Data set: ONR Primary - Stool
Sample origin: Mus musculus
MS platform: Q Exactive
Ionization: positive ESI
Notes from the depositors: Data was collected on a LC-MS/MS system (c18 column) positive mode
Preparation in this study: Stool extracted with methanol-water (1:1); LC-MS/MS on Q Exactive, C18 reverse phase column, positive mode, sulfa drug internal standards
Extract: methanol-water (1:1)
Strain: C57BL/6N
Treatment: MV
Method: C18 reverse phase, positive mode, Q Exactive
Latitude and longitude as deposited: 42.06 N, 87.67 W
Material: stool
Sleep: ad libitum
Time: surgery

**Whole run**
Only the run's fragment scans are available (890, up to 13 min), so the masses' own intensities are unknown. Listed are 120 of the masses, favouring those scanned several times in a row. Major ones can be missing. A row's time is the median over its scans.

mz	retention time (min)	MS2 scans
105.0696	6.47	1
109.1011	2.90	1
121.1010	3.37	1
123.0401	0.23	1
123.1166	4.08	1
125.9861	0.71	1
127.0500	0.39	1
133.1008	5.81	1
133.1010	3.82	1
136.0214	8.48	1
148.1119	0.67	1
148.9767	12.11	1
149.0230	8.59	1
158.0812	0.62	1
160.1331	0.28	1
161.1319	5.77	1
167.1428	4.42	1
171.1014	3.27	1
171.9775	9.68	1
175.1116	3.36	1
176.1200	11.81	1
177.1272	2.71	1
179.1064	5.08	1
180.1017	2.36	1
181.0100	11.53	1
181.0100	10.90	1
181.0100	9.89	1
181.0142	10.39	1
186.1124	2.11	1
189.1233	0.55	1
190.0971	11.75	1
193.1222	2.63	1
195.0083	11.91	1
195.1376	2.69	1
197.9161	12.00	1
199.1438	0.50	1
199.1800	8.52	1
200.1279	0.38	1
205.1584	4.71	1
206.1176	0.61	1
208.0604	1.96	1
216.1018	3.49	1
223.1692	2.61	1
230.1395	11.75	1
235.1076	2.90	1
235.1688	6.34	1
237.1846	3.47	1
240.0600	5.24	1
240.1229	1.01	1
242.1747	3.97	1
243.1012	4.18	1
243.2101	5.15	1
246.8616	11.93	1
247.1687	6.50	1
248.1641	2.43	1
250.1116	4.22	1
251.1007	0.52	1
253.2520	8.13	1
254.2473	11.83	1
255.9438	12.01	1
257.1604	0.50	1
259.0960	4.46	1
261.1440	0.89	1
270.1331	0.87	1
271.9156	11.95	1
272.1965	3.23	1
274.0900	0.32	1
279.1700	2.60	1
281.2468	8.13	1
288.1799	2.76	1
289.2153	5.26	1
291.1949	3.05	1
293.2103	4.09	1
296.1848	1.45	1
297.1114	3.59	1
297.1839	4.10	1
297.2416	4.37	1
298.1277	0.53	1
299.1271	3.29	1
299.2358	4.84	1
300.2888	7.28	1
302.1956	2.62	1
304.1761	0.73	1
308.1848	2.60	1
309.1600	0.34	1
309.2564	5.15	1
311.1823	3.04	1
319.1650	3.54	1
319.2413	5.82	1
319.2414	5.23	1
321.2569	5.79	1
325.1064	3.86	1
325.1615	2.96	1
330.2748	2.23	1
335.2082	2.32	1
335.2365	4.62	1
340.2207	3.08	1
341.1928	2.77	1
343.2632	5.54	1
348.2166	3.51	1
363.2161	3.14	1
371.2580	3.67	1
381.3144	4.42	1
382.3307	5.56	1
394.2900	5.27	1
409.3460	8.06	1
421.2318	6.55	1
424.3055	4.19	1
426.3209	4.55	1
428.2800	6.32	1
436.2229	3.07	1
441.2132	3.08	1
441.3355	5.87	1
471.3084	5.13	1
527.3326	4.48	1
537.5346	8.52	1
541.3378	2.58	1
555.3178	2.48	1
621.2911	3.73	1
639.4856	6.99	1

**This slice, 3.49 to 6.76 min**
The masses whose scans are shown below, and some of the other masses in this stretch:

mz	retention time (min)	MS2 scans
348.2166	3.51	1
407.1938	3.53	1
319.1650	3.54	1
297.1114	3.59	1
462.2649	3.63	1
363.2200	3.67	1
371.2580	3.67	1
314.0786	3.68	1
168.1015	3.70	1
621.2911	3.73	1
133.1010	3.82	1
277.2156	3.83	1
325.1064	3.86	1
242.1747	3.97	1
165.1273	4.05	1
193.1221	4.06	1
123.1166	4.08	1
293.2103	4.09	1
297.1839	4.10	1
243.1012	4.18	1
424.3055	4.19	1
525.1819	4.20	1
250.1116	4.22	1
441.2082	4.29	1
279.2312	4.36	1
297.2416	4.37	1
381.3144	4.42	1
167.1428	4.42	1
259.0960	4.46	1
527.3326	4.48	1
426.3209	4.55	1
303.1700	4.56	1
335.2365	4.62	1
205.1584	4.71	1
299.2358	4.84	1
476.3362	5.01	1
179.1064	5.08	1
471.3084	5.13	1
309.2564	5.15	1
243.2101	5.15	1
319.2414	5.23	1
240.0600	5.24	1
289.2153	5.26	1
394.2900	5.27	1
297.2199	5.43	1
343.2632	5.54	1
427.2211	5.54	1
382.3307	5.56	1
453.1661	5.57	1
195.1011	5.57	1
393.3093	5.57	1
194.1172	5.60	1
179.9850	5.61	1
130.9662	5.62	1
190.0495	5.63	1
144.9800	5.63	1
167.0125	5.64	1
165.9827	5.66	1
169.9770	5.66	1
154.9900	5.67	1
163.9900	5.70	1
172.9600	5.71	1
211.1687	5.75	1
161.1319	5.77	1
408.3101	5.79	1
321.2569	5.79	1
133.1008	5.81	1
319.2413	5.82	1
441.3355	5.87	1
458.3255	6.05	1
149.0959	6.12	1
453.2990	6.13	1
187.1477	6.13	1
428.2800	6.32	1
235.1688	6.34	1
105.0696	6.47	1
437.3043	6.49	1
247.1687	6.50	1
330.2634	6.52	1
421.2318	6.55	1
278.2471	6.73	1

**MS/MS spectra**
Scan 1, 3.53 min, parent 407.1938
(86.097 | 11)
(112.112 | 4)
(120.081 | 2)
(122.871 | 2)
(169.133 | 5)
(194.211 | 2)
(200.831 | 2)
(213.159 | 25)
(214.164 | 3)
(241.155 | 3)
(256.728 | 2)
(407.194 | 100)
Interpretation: Ion C22H28N2NaO4+, likely [M+Na]+ of C22H28N2O4; structure open. This ion alone may not settle the call. (p = 0.90).
Assigned peaks:
- 407.194 = C22H28N2NaO4+ (precursor)
- 241.155 = C12H21N2O3+
- 213.159 = C11H21N2O2+
- 169.133 = C9H17N2O+
- 120.081 = C8H10N+
- 112.112 = C7H14N+
- 86.097 = C5H12N+

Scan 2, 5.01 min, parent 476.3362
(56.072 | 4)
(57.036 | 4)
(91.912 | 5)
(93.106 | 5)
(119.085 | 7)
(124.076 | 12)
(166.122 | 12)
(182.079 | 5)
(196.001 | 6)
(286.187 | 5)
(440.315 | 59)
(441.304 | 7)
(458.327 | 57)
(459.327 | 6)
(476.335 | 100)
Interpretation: Ion formula C28H46NO5+; adduct and structure open. (p = 0.93).
Ranked candidates for C28H45NO5 [M+H]+:
- CC1CC(O)C(C(C)C2C3CC4C5CC(=O)C6CC(O)CCC6(C)C5CC4(O3)C2(C)O)N(C)C1 (13%)
- other (87%)
Assigned peaks:
- 476.335 = C28H46NO5+ (precursor)
- 458.327 = C28H44NO4+ (H2O lost)
- 440.315 = C28H42NO3+ (2 H2O lost)
- 166.122 = C10H16NO+
- 124.076 = C7H10NO+
- 119.085 = C9H11+

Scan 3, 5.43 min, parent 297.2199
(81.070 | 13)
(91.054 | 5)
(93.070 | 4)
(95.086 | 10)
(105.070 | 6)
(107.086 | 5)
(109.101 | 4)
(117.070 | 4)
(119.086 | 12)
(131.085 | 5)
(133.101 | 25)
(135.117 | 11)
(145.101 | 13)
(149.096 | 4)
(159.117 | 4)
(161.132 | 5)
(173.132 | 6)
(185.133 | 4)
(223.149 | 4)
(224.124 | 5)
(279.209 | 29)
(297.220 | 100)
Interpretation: Tentative composition C21H29O+. (p = 0.77).
Ranked candidates for C21H28O [M+H]+:
- C#CC1(O)CCC2C3CC=C4C=CCCC4C3CCC21CC (11%)
- other (89%)
Assigned peaks:
- 297.220 = C21H29O+ (precursor)
- 279.209 = C21H27+ (H2O lost)
- 185.133 = C14H17+
- 173.132 = C13H17+
- 161.132 = C12H17+
- 159.117 = C12H15+
- 149.096 = C10H13O+
- 145.101 = C11H13+
- 135.117 = C10H15+
- 133.101 = C10H13+
- 131.085 = C10H11+
- 119.086 = C9H11+
- 117.070 = C9H9+
- 109.101 = C8H13+
- 107.086 = C8H11+
- 105.070 = C8H9+
- 95.086 = C7H11+
- 93.070 = C7H9+
- 91.054 = C7H7+
- 81.070 = C6H9+

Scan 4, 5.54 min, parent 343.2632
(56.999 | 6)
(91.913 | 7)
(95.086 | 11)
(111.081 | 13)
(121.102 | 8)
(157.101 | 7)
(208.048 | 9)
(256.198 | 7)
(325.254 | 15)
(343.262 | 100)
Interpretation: Tentative composition C23H35O2+. This ion alone may not settle the call.

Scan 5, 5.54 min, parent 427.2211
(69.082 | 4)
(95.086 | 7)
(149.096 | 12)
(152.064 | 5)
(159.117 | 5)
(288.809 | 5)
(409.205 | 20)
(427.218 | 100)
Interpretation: Low-mass fragments fit 159.117 C12H15+, 149.096 C10H13O+, 95.086 C7H11+.

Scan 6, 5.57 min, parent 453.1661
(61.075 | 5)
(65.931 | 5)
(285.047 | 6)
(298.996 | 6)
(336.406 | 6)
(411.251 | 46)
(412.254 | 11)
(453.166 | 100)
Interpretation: Tentative composition C24H30KO6+. This scan alone may not settle the call.

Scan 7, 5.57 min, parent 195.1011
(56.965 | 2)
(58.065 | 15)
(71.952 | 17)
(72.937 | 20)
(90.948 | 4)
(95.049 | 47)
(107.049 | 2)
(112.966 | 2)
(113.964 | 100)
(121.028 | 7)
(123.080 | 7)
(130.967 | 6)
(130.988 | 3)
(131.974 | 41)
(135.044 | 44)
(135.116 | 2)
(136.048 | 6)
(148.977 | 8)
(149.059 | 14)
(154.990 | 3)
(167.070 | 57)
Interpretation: Ion C11H15O3+, likely [M+H]+ of C11H14O3; structure open.

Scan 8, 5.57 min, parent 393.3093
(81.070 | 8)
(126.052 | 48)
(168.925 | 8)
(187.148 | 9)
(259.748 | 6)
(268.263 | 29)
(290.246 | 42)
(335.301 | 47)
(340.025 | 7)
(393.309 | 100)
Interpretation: [M+Na]+ of C21H42N2O3; probably Myristamidopropyl betaine, CCCCCCCCCCCCCC(=O)NCCC[N+](C)(C)CC(=O)[O-] or a near isomer. (p = 0.73).
Assigned peaks:
- 393.309 = C21H42N2NaO3+ (precursor)
- 335.301 = C19H40N2NaO+ (C2H2O2 lost)
- 290.246 = C17H33NNaO+
- 268.263 = C17H34NO+
- 187.148 = C14H19+
- 126.052 = C4H9NNaO2+
- 81.070 = C6H9+

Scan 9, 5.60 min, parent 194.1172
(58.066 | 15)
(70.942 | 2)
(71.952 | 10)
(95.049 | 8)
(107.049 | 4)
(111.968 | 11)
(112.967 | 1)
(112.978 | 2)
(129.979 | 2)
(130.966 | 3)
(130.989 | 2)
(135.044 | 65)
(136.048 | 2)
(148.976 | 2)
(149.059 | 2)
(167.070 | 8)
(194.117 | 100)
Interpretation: Ion C11H16NO2+, likely [M]+ of C11H16NO2; structure open. (p = 0.79).
Ranked candidates for C11H16NO2 [M]+:
- (4-carboxyphenyl)methyl-trimethylazanium, C[N+](C)(C)Cc1ccc(C(=O)O)cc1 (48%)
- (3-carboxyphenyl)methyl-trimethylazanium, C[N+](C)(C)Cc1cccc(C(=O)O)c1 (3%)
- other (49%)
Assigned peaks:
- 194.117 = C11H16NO2+ (precursor)
- 135.044 = C8H7O2+ (C3H9N lost)
- 107.049 = C7H7O+ (C4H9NO lost)
- 95.049 = C6H7O+ (C5H9NO lost)
- 58.066 = C3H8N+

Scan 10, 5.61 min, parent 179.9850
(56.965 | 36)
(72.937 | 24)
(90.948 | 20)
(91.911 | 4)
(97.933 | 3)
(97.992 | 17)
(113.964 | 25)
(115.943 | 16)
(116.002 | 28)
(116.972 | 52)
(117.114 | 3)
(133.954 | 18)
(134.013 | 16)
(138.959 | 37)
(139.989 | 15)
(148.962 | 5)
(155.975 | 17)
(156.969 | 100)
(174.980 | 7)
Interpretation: Probably not a sample metabolite as such: iron adduct ion, FeC5H6N3O+. (p = 0.94)

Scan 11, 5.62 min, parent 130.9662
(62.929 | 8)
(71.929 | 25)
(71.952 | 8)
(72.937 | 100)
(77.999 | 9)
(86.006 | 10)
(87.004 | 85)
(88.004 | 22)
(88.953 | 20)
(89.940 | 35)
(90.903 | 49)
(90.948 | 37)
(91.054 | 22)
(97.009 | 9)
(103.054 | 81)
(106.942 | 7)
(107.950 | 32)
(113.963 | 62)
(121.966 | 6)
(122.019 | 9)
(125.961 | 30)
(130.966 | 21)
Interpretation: Likely inorganic or metal-containing ion. (p = 0.80)

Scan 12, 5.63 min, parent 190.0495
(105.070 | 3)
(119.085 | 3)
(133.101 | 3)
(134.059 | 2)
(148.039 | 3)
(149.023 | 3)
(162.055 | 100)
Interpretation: [M+H]+ of C10H7NO3, probably Kynurenic acid, O=C(O)c1cc(=O)c2ccccc2[nH]1. (p = 0.76). Class: Quinolines and derivatives.
Ranked candidates for C10H7NO3 [M+H]+:
- Kynurenic acid, O=C(O)c1cc(=O)c2ccccc2[nH]1 (76%)
- 8-hydroxy-2-quinolinecarboxylic acid, O=C(O)c1ccc2cccc(O)c2n1 (5%)
- other (19%)
Assigned peaks:
- 162.055 = C9H8NO2+ (CO lost)

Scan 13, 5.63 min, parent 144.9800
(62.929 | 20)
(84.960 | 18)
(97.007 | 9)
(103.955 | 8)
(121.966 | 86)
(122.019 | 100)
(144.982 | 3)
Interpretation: Likely inorganic or metal-containing ion. (p = 0.80)

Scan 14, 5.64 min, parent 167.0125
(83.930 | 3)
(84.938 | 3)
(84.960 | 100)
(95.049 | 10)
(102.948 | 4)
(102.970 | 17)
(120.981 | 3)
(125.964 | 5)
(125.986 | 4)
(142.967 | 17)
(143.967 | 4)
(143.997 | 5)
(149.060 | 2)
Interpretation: Likely inorganic or metal-containing ion. (p = 0.80)

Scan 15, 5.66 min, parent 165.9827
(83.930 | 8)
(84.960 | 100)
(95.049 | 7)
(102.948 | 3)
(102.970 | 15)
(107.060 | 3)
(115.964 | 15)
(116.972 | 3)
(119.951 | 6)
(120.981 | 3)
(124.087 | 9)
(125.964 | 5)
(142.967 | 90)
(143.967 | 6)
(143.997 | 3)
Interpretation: Likely inorganic or metal-containing ion. (p = 0.80)

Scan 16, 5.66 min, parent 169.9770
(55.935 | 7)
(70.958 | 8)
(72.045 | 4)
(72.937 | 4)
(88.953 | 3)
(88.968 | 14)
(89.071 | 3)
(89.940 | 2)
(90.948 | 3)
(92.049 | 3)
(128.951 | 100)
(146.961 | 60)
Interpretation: Likely inorganic or metal-containing ion. (p = 0.80)

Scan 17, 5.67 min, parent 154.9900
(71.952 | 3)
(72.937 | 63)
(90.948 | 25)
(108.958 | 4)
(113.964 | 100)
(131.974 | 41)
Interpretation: Likely inorganic or metal-containing ion. (p = 0.80)

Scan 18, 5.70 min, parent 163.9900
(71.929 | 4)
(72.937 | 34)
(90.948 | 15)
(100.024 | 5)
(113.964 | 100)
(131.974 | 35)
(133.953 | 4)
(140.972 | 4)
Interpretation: Likely inorganic or metal-containing ion. (p = 0.80)

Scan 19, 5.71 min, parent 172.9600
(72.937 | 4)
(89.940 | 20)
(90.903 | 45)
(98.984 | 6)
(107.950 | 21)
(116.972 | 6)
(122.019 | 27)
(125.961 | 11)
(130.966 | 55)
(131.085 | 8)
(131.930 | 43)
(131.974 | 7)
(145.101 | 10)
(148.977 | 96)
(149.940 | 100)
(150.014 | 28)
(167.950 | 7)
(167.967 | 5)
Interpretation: Likely inorganic or metal-containing ion. (p = 0.80)

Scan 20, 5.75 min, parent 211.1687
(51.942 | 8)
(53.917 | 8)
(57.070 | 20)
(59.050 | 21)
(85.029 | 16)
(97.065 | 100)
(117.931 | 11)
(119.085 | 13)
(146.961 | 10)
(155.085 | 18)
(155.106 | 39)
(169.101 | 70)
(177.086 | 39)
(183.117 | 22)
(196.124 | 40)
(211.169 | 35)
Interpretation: Ion C13H23O2+, likely [M+H]+ of C13H22O2; structure open.

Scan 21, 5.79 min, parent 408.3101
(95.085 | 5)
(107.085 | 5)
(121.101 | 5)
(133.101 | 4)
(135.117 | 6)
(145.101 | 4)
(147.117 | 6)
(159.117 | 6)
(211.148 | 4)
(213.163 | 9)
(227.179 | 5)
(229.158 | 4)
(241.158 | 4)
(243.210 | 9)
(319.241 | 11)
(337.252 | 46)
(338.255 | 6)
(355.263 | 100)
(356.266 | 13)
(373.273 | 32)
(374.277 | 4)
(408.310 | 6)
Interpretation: Tentatively 7alpha-hydroxy-3-oxo-5beta-cholan-24-oate, CC(CCC(=O)O)C1CCC2C3C(O)CC4CC(=O)CCC4(C)C3CCC12C or a related isomer (C24H38O4, [M+NH4]+). (p = 0.68). Class: Steroids and steroid derivatives.
Assigned peaks:
- 408.310 = C24H42NO4+ (precursor)
- 373.273 = C24H37O3+ (H2O + NH3 lost)
- 355.263 = C24H35O2+ (2 H2O + NH3 lost)
- 337.252 = C24H33O+
- 319.241 = C24H31+
- 243.210 = C18H27+
- 213.163 = C16H21+
- 159.117 = C12H15+
- 147.117 = C11H15+
- 135.117 = C10H15+
- 121.101 = C9H13+
- 107.085 = C8H11+
- 95.085 = C7H11+

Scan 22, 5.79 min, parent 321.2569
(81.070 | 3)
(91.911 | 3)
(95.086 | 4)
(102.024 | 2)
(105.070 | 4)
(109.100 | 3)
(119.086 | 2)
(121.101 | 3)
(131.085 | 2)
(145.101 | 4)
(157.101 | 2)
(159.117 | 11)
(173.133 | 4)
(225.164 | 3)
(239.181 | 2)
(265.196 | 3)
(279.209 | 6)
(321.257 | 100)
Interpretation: Ion formula C24H33+; adduct and structure open. (p = 0.99).
Assigned peaks:
- 321.257 = C24H33+ (precursor)
- 279.209 = C21H27+ (C3H6 lost)
- 265.196 = C20H25+ (C4H8 lost)
- 225.164 = C17H21+ (C7H12 lost)
- 173.133 = C13H17+
- 159.117 = C12H15+
- 157.101 = C12H13+
- 145.101 = C11H13+
- 131.085 = C10H11+
- 121.101 = C9H13+
- 119.086 = C9H11+
- 109.100 = C8H13+
- 105.070 = C8H9+
- 95.086 = C7H11+
- 81.070 = C6H9+

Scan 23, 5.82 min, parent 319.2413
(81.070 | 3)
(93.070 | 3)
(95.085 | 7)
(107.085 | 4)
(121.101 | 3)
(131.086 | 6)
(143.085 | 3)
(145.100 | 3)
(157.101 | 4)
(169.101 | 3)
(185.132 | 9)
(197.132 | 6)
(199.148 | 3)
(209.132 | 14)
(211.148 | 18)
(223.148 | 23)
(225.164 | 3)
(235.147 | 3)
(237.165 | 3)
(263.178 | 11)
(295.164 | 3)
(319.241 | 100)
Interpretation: Tentative composition C24H31+. (p = 0.72).
Assigned peaks:
- 319.241 = C24H31+ (precursor)
- 263.178 = C20H23+ (C4H8 lost)
- 237.165 = C18H21+ (C6H10 lost)
- 235.147 = C18H19+ (C6H12 lost)
- 225.164 = C17H21+ (C7H10 lost)
- 223.148 = C17H19+ (C7H12 lost)
- 211.148 = C16H19+
- 209.132 = C16H17+
- 199.148 = C15H19+
- 197.132 = C15H17+
- 185.132 = C14H17+
- 169.101 = C13H13+
- 157.101 = C12H13+
- 145.100 = C11H13+
- 143.085 = C11H11+
- 131.086 = C10H11+
- 121.101 = C9H13+
- 107.085 = C8H11+
- 95.085 = C7H11+
- 93.070 = C7H9+
- 81.070 = C6H9+

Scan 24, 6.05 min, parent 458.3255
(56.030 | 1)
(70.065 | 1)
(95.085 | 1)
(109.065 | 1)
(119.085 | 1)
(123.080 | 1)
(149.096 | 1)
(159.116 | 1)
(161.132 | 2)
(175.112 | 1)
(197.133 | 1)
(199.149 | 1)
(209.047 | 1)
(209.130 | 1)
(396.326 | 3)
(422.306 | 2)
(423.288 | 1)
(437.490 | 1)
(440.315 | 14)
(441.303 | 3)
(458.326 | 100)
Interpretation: Ion formula C28H44NO4+; adduct and structure open. (p = 0.99).
Assigned peaks:
- 458.326 = C28H44NO4+ (precursor)
- 440.315 = C28H42NO3+ (H2O lost)
- 423.288 = C28H39O3+ (H2O + NH3 lost)
- 422.306 = C28H40NO2+ (2 H2O lost)
- 396.326 = C27H42NO+ (CH2O3 lost)
- 199.149 = C15H19+
- 197.133 = C15H17+
- 175.112 = C12H15O+
- 161.132 = C12H17+
- 149.096 = C10H13O+
- 123.080 = C8H11O+
- 119.085 = C9H11+
- 109.065 = C7H9O+
- 95.085 = C7H11+
- 70.065 = C4H8N+

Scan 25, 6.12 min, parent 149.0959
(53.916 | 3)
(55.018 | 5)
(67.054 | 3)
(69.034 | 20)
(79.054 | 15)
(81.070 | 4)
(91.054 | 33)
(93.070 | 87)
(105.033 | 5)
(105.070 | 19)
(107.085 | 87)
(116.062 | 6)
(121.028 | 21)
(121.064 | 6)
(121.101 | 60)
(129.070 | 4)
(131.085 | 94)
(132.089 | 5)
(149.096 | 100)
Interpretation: Ion formula C10H13O+; adduct and structure open. (p = 1.00).
Assigned peaks:
- 149.096 = C10H13O+ (precursor)
- 131.085 = C10H11+ (H2O lost)
- 121.101 = C9H13+ (CO lost)
- 121.064 = C8H9O+ (C2H4 lost)
- 107.085 = C8H11+ (C2H2O lost)
- 105.070 = C8H9+ (C2H4O lost)
- 105.033 = C7H5O+ (C3H8 lost)
- 93.070 = C7H9+ (C3H4O lost)
- 91.054 = C7H7+ (C3H6O lost)
- 81.070 = C6H9+ (C4H4O lost)
- 79.054 = C6H7+ (C4H6O lost)
- 69.034 = C4H5O+ (C6H8 lost)
- 55.018 = C3H3O+ (C7H10 lost)

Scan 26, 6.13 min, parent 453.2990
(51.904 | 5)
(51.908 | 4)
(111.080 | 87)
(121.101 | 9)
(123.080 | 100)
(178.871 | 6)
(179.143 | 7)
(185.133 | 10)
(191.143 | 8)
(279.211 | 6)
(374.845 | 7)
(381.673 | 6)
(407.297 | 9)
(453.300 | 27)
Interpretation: Ion formula C29H41O4+; adduct and structure open. (p = 0.99).
Assigned peaks:
- 453.300 = C29H41O4+ (precursor)
- 279.211 = C21H27+
- 191.143 = C13H19O+
- 185.133 = C14H17+
- 179.143 = C12H19O+
- 123.080 = C8H11O+
- 121.101 = C9H13+
- 111.080 = C7H11O+

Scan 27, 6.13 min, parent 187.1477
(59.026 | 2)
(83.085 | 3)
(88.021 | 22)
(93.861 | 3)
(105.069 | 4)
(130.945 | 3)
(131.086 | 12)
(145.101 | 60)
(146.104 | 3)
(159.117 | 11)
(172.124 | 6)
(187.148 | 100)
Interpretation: Ion formula C14H19+; adduct and structure open. (p = 1.00).
Assigned peaks:
- 187.148 = C14H19+ (precursor)
- 172.124 = C13H16+•
- 159.117 = C12H15+ (C2H4 lost)
- 145.101 = C11H13+ (C3H6 lost)
- 131.086 = C10H11+ (C4H8 lost)
- 105.069 = C8H9+ (C6H10 lost)
- 83.085 = C6H11+

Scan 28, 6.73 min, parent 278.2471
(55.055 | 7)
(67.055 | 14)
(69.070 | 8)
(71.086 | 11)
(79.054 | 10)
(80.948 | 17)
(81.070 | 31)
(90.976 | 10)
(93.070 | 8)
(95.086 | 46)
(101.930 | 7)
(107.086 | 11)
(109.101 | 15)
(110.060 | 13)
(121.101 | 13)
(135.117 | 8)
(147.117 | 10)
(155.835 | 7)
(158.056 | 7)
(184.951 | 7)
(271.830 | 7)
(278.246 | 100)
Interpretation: Ion formula C18H32NO+; adduct and structure open. (p = 0.97).
Assigned peaks:
- 278.246 = C18H32NO+ (precursor)
- 147.117 = C11H15+
- 135.117 = C10H15+
- 121.101 = C9H13+
- 110.060 = C6H8NO+
- 109.101 = C8H13+
- 107.086 = C8H11+
- 95.086 = C7H11+
- 93.070 = C7H9+
- 81.070 = C6H9+
- 79.054 = C6H7+
- 71.086 = C5H11+
- 69.070 = C5H9+
- 67.055 = C5H7+
- 55.055 = C4H7+

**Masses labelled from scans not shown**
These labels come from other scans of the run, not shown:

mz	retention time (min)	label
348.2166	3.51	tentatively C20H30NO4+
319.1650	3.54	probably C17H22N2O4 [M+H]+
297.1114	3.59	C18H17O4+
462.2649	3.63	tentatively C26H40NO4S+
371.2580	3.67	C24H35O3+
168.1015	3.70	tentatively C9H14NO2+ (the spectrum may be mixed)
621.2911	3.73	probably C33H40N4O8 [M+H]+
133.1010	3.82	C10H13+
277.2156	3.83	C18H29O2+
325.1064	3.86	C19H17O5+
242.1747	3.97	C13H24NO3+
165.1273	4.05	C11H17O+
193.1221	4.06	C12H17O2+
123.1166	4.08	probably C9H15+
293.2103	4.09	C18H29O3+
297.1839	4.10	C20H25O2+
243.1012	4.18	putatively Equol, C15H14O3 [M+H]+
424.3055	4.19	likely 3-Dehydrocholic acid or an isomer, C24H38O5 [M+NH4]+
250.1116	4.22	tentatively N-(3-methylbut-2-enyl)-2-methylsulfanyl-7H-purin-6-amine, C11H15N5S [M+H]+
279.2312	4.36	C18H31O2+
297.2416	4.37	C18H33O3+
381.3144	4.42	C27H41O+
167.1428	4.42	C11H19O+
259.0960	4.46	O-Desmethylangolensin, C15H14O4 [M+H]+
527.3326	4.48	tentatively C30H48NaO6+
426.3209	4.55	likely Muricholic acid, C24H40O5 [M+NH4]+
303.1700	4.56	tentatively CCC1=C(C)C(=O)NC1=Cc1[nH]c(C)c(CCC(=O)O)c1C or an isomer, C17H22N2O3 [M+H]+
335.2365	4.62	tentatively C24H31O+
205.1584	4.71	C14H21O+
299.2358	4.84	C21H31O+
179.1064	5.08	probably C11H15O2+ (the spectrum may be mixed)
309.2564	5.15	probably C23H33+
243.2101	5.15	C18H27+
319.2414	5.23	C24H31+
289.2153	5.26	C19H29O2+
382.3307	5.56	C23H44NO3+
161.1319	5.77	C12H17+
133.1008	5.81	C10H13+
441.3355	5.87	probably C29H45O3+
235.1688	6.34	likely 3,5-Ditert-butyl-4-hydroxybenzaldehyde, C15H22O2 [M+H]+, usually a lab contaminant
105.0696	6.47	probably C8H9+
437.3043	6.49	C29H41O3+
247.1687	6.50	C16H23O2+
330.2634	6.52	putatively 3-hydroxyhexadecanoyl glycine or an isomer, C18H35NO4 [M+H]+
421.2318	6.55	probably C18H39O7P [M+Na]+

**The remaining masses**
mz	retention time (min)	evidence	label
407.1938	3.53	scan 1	probably C22H28N2O4 [M+Na]+
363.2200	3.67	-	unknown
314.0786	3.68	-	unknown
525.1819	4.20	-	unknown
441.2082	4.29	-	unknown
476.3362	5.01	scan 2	C28H46NO5+
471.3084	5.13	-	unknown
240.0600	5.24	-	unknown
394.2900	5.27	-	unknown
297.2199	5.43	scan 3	tentatively C21H29O+
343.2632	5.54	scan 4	tentatively C23H35O2+
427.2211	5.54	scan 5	unknown
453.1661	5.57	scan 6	tentatively C24H30KO6+
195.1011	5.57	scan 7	probably C11H14O3 [M+H]+
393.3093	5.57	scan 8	likely Myristamidopropyl betaine or an isomer, C21H42N2O3 [M+Na]+, usually a lab contaminant
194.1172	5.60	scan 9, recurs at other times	probably C11H16NO2 [M]+ (perhaps background, or a peak's tail)
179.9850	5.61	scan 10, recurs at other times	probably an iron adduct ion (perhaps background, or a peak's tail)
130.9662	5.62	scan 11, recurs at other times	probably an inorganic or metal-containing ion (perhaps background, or a peak's tail)
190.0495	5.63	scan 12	likely Kynurenic acid, C10H7NO3 [M+H]+
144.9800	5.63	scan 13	probably an inorganic or metal-containing ion
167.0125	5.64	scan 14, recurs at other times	probably an inorganic or metal-containing ion (perhaps background, or a peak's tail)
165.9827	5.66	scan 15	probably an inorganic or metal-containing ion
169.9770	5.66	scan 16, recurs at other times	probably an inorganic or metal-containing ion (perhaps background, or a peak's tail)
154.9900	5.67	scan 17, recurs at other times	probably an inorganic or metal-containing ion (perhaps background, or a peak's tail)
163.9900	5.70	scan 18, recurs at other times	probably an inorganic or metal-containing ion (perhaps background, or a peak's tail)
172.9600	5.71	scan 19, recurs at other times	probably an inorganic or metal-containing ion (perhaps background, or a peak's tail)
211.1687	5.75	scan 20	probably C13H22O2 [M+H]+
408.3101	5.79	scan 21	tentatively 7alpha-hydroxy-3-oxo-5beta-cholan-24-oate or an isomer, C24H38O4 [M+NH4]+
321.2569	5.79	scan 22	C24H33+
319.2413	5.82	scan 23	tentatively C24H31+
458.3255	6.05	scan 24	C28H44NO4+
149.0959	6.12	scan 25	C10H13O+
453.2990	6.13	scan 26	C29H41O4+
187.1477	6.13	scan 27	C14H19+
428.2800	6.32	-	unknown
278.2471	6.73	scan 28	C18H32NO+